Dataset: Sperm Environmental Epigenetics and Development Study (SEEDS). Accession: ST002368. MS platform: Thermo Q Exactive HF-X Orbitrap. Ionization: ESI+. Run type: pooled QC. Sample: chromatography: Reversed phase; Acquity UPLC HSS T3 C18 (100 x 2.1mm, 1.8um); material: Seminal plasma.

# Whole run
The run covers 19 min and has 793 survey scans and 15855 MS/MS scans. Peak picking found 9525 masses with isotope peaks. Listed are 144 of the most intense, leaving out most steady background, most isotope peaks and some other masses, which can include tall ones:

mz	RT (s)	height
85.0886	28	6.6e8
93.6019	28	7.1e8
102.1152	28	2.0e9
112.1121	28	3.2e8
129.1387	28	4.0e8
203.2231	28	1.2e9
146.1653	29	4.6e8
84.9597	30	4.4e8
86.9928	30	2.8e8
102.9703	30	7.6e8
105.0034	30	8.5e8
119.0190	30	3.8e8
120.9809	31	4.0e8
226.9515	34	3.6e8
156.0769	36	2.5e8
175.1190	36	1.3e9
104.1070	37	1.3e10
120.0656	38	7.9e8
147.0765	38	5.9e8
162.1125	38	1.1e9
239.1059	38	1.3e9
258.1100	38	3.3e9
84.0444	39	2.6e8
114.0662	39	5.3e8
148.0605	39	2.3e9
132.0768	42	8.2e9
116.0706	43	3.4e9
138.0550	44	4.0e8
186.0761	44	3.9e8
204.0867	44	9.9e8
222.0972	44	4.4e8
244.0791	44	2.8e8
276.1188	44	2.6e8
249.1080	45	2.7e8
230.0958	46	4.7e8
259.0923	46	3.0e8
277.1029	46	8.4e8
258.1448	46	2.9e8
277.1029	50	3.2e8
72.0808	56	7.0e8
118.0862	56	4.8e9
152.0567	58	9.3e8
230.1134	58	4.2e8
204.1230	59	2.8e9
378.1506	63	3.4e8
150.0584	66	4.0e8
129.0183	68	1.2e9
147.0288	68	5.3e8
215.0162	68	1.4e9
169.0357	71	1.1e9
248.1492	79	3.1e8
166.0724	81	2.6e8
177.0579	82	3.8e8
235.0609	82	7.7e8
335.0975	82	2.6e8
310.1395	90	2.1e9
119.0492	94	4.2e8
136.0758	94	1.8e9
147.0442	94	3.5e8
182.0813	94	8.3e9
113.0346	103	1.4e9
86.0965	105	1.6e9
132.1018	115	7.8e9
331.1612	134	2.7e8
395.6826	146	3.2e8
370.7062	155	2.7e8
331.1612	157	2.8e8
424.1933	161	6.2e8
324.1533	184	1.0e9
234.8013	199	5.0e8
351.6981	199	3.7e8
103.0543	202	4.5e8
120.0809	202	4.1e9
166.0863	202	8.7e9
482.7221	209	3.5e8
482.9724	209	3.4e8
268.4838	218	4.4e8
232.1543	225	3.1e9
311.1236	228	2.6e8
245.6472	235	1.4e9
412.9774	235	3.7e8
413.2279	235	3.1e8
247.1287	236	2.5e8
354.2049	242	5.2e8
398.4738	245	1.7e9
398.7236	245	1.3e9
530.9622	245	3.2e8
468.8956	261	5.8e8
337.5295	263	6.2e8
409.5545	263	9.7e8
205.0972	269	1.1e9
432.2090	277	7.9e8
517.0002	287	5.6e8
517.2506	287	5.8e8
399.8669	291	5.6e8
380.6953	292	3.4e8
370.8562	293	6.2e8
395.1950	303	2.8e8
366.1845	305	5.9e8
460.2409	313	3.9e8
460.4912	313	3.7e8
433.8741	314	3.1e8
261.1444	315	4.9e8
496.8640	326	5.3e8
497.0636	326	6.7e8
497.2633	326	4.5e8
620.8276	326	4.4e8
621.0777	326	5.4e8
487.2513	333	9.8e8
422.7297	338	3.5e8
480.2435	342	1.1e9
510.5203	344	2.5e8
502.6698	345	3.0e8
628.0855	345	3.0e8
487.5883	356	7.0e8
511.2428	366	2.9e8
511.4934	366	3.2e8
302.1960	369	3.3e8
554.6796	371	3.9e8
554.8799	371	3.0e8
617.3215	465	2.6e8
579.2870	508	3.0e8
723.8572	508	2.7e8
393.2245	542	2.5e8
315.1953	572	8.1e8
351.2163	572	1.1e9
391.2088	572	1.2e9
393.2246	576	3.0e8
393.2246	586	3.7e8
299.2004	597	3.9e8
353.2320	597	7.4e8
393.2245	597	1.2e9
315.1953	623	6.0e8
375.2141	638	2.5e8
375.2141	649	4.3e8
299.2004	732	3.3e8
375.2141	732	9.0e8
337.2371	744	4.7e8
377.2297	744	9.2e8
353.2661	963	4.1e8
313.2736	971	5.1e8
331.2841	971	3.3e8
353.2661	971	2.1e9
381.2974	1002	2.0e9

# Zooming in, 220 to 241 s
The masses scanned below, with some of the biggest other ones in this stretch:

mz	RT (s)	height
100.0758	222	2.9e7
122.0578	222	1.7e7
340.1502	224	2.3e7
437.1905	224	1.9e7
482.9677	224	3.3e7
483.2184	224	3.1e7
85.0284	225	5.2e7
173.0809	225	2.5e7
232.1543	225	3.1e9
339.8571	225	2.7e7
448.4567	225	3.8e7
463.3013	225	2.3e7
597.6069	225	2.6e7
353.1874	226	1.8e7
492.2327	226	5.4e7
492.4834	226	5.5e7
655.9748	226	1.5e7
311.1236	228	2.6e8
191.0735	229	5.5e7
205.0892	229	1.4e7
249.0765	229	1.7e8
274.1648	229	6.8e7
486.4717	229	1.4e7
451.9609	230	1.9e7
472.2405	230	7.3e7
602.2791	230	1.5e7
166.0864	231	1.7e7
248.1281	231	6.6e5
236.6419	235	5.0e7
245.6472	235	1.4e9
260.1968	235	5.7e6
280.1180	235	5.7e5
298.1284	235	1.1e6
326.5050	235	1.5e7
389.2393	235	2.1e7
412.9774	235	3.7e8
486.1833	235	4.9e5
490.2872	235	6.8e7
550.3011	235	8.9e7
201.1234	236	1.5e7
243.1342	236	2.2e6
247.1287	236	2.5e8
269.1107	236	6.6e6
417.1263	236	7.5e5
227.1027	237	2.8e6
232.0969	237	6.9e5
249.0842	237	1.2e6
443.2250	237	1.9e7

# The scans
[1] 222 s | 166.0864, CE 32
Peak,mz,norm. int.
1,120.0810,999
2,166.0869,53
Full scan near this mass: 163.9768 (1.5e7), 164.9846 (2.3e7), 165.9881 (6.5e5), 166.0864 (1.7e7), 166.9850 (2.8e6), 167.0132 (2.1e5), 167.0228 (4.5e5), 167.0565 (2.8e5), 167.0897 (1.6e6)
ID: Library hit: Phenylalanine; C9H11NO2; [M+H]+; NC(Cc1ccccc1)C(=O)O. Class: Organic acids and derivatives > Carboxylic acids and derivatives.
Peaks:
- 166.0869 = C9H12NO2+ (precursor)
- 120.0810 = C8H10N+ (CH2O2 lost)

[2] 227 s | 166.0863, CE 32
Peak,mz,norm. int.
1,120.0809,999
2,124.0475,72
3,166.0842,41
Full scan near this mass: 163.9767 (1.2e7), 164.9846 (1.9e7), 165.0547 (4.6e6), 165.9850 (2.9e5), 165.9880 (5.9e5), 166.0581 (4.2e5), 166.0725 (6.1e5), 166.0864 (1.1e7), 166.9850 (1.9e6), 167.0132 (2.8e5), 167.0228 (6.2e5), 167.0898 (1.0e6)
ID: Putatively Phenylalanine (C9H11NO2, [M+H]+): NC(Cc1ccccc1)C(=O)O. (Carboxylic acids and derivatives).
Peaks:
- 120.0809 = C8H10N+ (CH2O2 lost)

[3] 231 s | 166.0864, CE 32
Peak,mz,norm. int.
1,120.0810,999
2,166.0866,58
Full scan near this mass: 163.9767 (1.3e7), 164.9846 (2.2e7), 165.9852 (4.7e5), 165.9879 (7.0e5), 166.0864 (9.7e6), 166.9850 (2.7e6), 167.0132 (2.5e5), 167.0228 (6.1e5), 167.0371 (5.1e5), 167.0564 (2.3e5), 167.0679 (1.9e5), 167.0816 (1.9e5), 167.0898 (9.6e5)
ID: Putatively Phenylalanine (C9H11NO2, [M+H]+): NC(Cc1ccccc1)C(=O)O. Compound class: Organic acids and derivatives / Carboxylic acids and derivatives.
Peaks:
- 166.0866 = C9H12NO2+ (precursor)
- 120.0810 = C8H10N+ (CH2O2 lost)

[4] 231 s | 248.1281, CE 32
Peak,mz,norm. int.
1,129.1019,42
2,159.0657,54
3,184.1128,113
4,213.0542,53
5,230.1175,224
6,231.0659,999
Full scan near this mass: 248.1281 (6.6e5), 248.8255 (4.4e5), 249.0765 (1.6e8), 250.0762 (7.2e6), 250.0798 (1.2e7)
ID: Best ion formula, uncertain: C14H18NO3+. Some main peaks are unassigned, so the spectrum may be mixed. The spectrum may be mixed.

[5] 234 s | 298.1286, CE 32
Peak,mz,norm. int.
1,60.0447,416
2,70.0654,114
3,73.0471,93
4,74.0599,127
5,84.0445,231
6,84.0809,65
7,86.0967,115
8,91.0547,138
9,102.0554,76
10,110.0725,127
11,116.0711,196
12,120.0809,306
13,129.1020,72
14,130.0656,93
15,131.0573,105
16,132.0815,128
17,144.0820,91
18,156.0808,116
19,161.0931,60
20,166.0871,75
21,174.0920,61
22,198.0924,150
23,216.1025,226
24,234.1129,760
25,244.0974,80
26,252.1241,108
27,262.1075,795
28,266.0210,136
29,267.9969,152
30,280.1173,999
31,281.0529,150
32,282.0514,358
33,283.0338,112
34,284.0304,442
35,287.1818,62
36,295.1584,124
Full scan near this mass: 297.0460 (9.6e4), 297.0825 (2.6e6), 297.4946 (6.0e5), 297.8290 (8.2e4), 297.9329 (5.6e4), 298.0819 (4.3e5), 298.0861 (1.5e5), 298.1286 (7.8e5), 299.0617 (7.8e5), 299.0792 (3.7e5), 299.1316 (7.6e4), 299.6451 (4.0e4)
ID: Best ion formula, uncertain: C14H20NO6+. The spectrum may be mixed.
Peaks:
- 280.1173 = C14H18NO5+ (H2O lost)
- 262.1075 = C14H16NO4+ (2 H2O lost)
- 252.1241 = C13H18NO4+ (CH2O2 lost)
- 244.0974 = C14H14NO3+ (3 H2O lost)
- 234.1129 = C13H16NO3+ (CH2O2 + H2O lost)
- 216.1025 = C13H14NO2+
- 198.0924 = C13H12NO+
- 174.0920 = C11H12NO+ (C3H8O5 lost)
- 166.0871 = C9H12NO2+ (C5H8O4 lost)
- 156.0808 = C11H10N+
- 132.0815 = C9H10N+ (C5H10O6 lost)
- 130.0656 = C9H8N+ (C5H12O6 lost)
- 120.0809 = C8H10N+ (C6H10O6 lost)
- 116.0711 = C5H10NO2+ (C9H10O4 lost)
- 102.0554 = C4H8NO2+ (C10H12O4 lost)
- 91.0547 = C7H7+
- 86.0967 = C5H12N+
- 84.0809 = C5H10N+
- 84.0445 = C4H6NO+
- 74.0599 = C3H8NO+
- 70.0654 = C4H8N+
- 60.0447 = C2H6NO+

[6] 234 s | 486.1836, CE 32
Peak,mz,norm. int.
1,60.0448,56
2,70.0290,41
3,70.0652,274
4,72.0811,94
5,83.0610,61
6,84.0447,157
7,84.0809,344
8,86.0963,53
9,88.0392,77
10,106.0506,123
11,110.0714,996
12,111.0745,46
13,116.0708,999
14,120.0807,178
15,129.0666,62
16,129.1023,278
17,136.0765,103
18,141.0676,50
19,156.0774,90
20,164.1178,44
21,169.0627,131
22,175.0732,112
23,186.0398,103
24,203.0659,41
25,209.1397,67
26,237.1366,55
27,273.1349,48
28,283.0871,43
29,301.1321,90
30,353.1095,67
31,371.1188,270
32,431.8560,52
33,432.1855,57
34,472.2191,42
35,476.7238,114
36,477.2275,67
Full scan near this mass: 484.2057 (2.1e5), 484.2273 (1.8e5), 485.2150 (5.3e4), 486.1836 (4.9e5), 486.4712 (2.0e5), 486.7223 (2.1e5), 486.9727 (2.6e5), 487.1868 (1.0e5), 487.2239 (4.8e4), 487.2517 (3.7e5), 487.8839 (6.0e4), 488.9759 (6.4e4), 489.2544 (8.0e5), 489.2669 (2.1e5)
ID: By mass alone: 129.1023 C6H13N2O+, 120.0807 C8H10N+, 116.0708 C5H10NO2+, 110.0714 C5H8N3+, 88.0392 C3H6NO2+, 86.0963 C5H12N+, 84.0809 C5H10N+, 84.0447 C4H6NO+, 83.0610 C4H7N2+, 72.0811 C4H10N+, 70.0652 C4H8N+, 60.0448 C2H6NO+. Commonly read as 120.0807 (phenylalanine immonium), 110.0714 (histidine immonium), 84.0809 (lysine or pipecolate immonium), though other structures fit.

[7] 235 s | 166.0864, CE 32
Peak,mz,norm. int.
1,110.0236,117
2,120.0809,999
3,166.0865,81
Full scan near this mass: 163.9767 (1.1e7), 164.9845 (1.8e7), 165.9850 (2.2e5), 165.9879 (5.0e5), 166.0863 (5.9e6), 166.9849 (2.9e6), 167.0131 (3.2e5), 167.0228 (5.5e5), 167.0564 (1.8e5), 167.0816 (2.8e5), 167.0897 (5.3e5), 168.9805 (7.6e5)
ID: Putatively Phenylalanine (C9H11NO2, [M+H]+): NC(Cc1ccccc1)C(=O)O. (Organic acids and derivatives > Carboxylic acids and derivatives).
Peaks:
- 166.0865 = C9H12NO2+ (precursor)
- 120.0809 = C8H10N+ (CH2O2 lost)

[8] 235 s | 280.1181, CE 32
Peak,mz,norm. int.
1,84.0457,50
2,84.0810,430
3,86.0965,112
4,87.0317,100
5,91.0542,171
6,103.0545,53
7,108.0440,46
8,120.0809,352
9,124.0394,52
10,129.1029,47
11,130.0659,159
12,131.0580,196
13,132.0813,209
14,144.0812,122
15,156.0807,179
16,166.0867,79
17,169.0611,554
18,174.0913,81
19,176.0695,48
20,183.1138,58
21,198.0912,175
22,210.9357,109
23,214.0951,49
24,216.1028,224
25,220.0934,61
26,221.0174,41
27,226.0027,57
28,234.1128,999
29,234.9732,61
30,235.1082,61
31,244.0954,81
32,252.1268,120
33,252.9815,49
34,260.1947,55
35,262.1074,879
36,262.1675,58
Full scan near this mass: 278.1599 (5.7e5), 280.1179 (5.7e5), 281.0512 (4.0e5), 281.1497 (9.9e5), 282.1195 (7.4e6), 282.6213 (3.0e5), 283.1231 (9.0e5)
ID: Mass differences fit H2O to 262.1074, CH2O2 to 234.1128, CH2O2 + H2O to 216.1028. By mass alone: 166.0867 C9H12NO2+, 156.0807 C11H10N+, 144.0812 C10H10N+, 132.0813 C9H10N+, 124.0394 C6H6NO2+, 120.0809 C8H10N+, 103.0545 C8H7+, 91.0542 C7H7+, 86.0965 C5H12N+, 84.0810 C5H10N+. Commonly read as 120.0809 (phenylalanine immonium), 91.0542 (benzyl or tropylium), 84.0810 (lysine or pipecolate immonium), though other structures fit.

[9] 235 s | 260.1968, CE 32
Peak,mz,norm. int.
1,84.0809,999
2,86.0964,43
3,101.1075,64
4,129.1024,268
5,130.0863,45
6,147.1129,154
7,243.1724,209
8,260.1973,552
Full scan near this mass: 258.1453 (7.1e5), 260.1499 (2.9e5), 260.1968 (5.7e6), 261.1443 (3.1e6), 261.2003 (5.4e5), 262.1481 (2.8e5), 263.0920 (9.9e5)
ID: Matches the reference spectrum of H-Lys-Leu-OH. Formula C12H25N3O3, ion [M+H]+, structure NCCCCC(N)C(=O)NC(CC(C)C)C(=O)O. The spectrum does not separate it from Lysyl-Isoleucine (CCC(C)C(NC(=O)C(N)CCCCN)C(=O)O). Class: Organic acids and derivatives > Carboxylic acids and derivatives.
Peaks:
- 260.1973 = C12H26N3O3+ (precursor)
- 147.1129 = C6H15N2O2+ (C6H11NO lost)
- 130.0863 = C6H12NO2+ (C6H14N2O lost)
- 129.1024 = C6H13N2O+ (C6H13NO2 lost)
- 101.1075 = C5H13N2+ (C7H13NO3 lost)
- 86.0964 = C5H12N+ (C7H14N2O3 lost)
- 84.0809 = C5H10N+ (C7H16N2O3 lost)

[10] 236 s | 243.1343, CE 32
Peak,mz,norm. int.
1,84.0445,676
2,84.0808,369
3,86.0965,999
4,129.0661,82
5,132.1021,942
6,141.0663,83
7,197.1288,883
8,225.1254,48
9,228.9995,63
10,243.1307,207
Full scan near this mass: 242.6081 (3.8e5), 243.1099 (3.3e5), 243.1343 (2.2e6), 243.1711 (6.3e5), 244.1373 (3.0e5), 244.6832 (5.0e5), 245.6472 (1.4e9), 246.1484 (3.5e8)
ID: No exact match. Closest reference: Pyroglutamylvaline, CC(C)C(NC(=O)C1CCC(=O)N1)C(=O)O ([M+H]+ 229.1183), shifted by +14.0157 (+CH2). Ion C11H19N2O4+, neutral C11H18N2O4. Probably one more CH2 (methylated form or homolog); the site is not known. The link is tentative.
Peaks:
- 197.1288 = C10H17N2O2+ (CH2O2 lost)
- 132.1021 = C6H14NO2+ (C5H5NO2 lost)
- 129.0661 = C5H9N2O2+ (C6H10O2 lost)
- 86.0965 = C5H12N+ (C6H7NO4 lost)
- 84.0808 = C5H10N+ (C6H9NO4 lost)
- 84.0445 = C4H6NO+ (C7H13NO3 lost)

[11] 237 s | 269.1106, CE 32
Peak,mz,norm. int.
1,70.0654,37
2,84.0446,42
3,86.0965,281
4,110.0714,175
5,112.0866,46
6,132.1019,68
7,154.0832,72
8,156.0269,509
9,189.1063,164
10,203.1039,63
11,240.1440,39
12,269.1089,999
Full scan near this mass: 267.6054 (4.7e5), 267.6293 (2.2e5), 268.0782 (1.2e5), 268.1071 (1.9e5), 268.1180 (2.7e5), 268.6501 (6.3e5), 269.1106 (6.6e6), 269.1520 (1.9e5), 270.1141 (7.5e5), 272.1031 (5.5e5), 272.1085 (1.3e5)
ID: By mass alone: 132.1019 C6H14NO2+, 112.0866 C5H10N3+, 110.0714 C5H8N3+, 86.0965 C5H12N+, 84.0446 C4H6NO+, 70.0654 C4H8N+. Commonly read as 110.0714 (histidine immonium), 86.0965 (leucine or isoleucine immonium), though other structures fit.

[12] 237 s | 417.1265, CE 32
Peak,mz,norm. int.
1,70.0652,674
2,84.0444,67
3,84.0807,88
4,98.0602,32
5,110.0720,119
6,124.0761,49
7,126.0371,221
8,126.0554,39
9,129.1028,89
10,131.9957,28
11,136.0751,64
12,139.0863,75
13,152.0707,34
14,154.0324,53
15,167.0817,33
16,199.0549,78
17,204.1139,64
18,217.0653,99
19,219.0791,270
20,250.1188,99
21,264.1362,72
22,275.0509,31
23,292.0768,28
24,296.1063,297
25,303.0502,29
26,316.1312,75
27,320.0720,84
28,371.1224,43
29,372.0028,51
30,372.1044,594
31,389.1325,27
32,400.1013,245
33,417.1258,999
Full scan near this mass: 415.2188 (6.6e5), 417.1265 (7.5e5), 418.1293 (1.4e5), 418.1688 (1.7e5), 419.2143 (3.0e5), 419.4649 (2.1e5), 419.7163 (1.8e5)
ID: Ion C16H25N4O5S2+, likely [M+H]+ of C16H24N4O5S2; structure open.
Candidates for C16H24N4O5S2 [M+H]+, with the chance of each:
- NC1CSSCC(C(=O)O)NC(=O)C2CCCN2C(=O)C2CCCN2C1=O (in silico), p=12%
- other, p=88%
Peaks:
- 417.1258 = C16H25N4O5S2+ (precursor)
- 400.1013 = C16H22N3O5S2+ (NH3 lost)
- 389.1325 = C15H25N4O4S2+ (CO lost)
- 372.1044 = C15H22N3O4S2+ (CH3NO lost)
- 296.1063 = C13H18N3O3S+ (C3H7NO2S lost)
- 250.1188 = C12H16N3O3+ (C4H9NO2S2 lost)
- 204.1139 = C11H14N3O+
- 167.0817 = C8H11N2O2+
- 154.0324 = C7H8NOS+
- 152.0707 = C8H10NO2+
- 139.0863 = C7H11N2O+
- 136.0751 = C8H10NO+
- 129.1028 = C6H13N2O+
- 126.0554 = C6H8NO2+
- 126.0371 = C6H8NS+
- 124.0761 = C7H10NO+
- 110.0720 = C5H8N3+
- 98.0602 = C5H8NO+
- 84.0807 = C5H10N+
- 84.0444 = C4H6NO+
- 70.0652 = C4H8N+

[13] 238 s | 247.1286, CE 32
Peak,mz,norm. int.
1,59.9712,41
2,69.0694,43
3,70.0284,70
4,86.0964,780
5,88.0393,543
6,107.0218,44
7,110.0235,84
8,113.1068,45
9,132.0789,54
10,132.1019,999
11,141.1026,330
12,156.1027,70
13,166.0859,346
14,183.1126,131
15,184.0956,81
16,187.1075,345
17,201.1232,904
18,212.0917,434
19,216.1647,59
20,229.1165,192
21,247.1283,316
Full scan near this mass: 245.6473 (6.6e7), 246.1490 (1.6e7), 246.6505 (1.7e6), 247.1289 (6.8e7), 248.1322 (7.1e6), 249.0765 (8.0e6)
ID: Tentative: aspartylleucine (C10H18N2O5, [M+H]+), C(=O)(O)C(CC(C)C)NC(=O)C(N)CC(=O)O, or a close isomer. Compound class: Organic acids and derivatives > Carboxylic acids and derivatives.
Peaks:
- 247.1283 = C10H19N2O5+ (precursor)
- 212.0917 = C10H14NO4+ (H2O + NH3 lost)
- 201.1232 = C9H17N2O3+ (CH2O2 lost)
- 187.1075 = C8H15N2O3+ (C2H4O2 lost)
- 183.1126 = C9H15N2O2+ (CH2O2 + H2O lost)
- 166.0859 = C9H12NO2+
- 156.1027 = C8H14NO2+ (C2H5NO3 lost)
- 141.1026 = C7H13N2O+ (C3H6O4 lost)
- 132.1019 = C6H14NO2+ (C4H5NO3 lost)
- 113.1068 = C6H13N2+ (C4H6O5 lost)
- 110.0235 = C5H4NO2+
- 88.0393 = C3H6NO2+ (C7H13NO3 lost)
- 86.0964 = C5H12N+ (C5H7NO5 lost)
- 70.0284 = C3H4NO+ (C7H15NO4 lost)
- 69.0694 = C5H9+ (C5H10N2O5 lost)

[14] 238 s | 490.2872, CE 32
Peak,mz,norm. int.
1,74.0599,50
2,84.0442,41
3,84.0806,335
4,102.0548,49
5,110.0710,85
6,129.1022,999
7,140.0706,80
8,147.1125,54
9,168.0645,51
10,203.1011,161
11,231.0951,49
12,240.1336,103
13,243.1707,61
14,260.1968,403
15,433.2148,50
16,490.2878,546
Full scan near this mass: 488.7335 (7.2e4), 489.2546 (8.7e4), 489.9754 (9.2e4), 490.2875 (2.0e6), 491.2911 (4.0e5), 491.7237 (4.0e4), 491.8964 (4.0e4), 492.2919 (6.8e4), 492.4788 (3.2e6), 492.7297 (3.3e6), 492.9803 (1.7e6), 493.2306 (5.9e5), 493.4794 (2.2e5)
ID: Ion C21H40N5O8+, likely [M+H]+ of C21H39N5O8; structure open.
Candidates for C21H39N5O8 [M+H]+, with the chance of each:
- CC(C)CC(NC(=O)C(CCCCN)NC(=O)C(CCC(=O)O)NC(=O)C(N)C(C)O)C(=O)O (in silico), p=10%
- CCC(C)C(NC(=O)C(CCCCN)NC(=O)C(CCC(=O)O)NC(=O)C(N)C(C)O)C(=O)O (in silico), p=3%
- other, p=87%
Peaks:
- 490.2878 = C21H40N5O8+ (precursor)
- 260.1968 = C12H26N3O3+
- 243.1707 = C12H23N2O3+
- 240.1336 = C11H18N3O3+
- 147.1125 = C6H15N2O2+
- 140.0706 = C7H10NO2+
- 129.1022 = C6H13N2O+
- 110.0710 = C5H8N3+
- 102.0548 = C4H8NO2+
- 84.0806 = C5H10N+
- 84.0442 = C4H6NO+
- 74.0599 = C3H8NO+

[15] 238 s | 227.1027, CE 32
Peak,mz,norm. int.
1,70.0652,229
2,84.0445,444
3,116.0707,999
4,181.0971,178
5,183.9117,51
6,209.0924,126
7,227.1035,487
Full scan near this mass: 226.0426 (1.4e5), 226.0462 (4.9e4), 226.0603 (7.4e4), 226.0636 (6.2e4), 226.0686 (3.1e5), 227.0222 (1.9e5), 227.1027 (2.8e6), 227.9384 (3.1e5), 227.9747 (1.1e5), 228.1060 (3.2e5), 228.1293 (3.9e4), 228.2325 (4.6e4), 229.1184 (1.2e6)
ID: [M+H]+, C10H14N2O4, O=C(O)C1CCCN1C(=O)C1CCC(=O)N1, PyroGlu-Pro [level 2]. (Organic acids and derivatives > Carboxylic acids and derivatives).
Peaks:
- 227.1035 = C10H15N2O4+ (precursor)
- 209.0924 = C10H13N2O3+ (H2O lost)
- 181.0971 = C9H13N2O2+ (CH2O2 lost)
- 116.0707 = C5H10NO2+ (C5H5NO2 lost)
- 84.0445 = C4H6NO+ (C6H9NO3 lost)
- 70.0652 = C4H8N+ pyrrolinium (proline/pyrrolidine immonium)

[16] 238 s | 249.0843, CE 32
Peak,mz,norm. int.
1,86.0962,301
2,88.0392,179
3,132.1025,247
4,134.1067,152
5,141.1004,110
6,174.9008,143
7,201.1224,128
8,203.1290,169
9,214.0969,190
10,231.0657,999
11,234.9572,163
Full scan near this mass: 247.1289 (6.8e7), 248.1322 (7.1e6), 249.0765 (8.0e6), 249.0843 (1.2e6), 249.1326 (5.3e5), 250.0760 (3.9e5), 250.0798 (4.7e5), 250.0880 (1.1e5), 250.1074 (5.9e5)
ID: Elutes with scan 15, and together they fit one molecule, C10H14N2O4, as [M+H]+ there and [M+Na]+ here. From this scan alone: By mass alone: 88.0392 C3H6NO2+, 86.0962 C5H12N+. Commonly read as 86.0962 (leucine or isoleucine immonium), though other structures fit. The spectrum may be mixed.

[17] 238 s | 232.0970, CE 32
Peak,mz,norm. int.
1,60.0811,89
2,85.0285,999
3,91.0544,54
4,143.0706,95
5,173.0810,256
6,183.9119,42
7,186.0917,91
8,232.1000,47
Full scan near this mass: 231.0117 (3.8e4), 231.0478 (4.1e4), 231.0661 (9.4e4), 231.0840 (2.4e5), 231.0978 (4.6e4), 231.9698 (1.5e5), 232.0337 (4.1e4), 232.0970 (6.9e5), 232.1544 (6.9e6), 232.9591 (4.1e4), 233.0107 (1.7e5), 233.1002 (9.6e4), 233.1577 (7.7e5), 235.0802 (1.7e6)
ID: Best ion formula, uncertain: C13H14NO3+. The spectrum may be mixed.
Peaks:
- 186.0917 = C12H12NO+ (CH2O2 lost)
- 143.0706 = C7H11O3+ (C6H3N lost)
- 91.0544 = C7H7+ (C6H7NO3 lost)
- 85.0285 = C4H5O2+ (C9H9NO lost)

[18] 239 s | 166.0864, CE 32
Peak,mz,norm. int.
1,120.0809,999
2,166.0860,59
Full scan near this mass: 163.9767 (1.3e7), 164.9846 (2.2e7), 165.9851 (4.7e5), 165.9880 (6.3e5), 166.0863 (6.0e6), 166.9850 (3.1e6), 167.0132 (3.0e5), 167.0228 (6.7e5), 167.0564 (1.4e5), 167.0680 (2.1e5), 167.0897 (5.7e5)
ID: Ion formula C9H12NO2+; adduct and structure open. Possibly formed in the source.
Peaks:
- 166.0860 = C9H12NO2+ (precursor)
- 120.0809 = C8H10N+ (CH2O2 lost)

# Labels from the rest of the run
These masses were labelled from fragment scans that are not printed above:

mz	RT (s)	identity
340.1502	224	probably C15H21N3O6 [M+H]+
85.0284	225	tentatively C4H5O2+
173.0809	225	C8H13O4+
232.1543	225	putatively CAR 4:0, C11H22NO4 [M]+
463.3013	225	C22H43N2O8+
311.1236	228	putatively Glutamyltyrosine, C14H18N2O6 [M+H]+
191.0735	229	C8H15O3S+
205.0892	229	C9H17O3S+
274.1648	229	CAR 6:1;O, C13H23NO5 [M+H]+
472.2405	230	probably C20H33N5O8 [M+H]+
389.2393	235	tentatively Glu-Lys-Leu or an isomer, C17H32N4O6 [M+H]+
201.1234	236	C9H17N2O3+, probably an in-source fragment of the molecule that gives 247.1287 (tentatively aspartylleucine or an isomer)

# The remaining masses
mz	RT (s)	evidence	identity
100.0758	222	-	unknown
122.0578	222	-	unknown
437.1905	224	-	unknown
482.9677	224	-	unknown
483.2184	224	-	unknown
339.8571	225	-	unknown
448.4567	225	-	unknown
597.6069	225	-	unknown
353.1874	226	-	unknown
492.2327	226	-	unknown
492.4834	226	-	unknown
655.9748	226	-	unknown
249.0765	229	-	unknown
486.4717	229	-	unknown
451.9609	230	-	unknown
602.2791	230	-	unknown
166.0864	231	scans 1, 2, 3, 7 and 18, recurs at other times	putatively Phenylalanine, C9H11NO2 [M+H]+ (perhaps background, or a peak's tail)
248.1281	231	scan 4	tentatively C14H18NO3+ (the spectrum may be mixed)
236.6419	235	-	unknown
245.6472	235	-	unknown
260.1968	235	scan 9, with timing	putatively H-Lys-Leu-OH or an isomer, C12H25N3O3 [M+H]+, though it may just be an in-source fragment of the molecule that gives 490.2872 (C21H39N5O8)
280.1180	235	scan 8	unknown
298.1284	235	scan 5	tentatively C14H20NO6+ (the spectrum may be mixed)
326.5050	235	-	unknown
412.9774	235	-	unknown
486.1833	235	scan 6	unknown
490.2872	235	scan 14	probably C21H39N5O8 [M+H]+
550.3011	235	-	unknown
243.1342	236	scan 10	probably C11H18N2O4 [M+H]+
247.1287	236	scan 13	tentatively aspartylleucine or an isomer, C10H18N2O5 [M+H]+
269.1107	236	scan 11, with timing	probably [M+Na]+ of the molecule that gives 247.1287 (tentatively aspartylleucine or an isomer)
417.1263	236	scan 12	probably C16H24N4O5S2 [M+H]+
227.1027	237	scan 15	putatively PyroGlu-Pro, C10H14N2O4 [M+H]+
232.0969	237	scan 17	tentatively C13H14NO3+ (the spectrum may be mixed)
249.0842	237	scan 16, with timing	probably [M+Na]+ of the molecule that gives 227.1027 (putatively PyroGlu-Pro)
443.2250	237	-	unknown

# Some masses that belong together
- At 236 s, 3 masses probably come from one molecule, tentatively aspartylleucine or an isomer (C10H18N2O5): 247.1287 [M+H]+, 269.1107 [M+Na]+ and 201.1234 fragment.
- At 237 s, 2 masses probably come from one molecule, putatively PyroGlu-Pro (C10H14N2O4): 227.1027 [M+H]+ and 249.0842 [M+Na]+.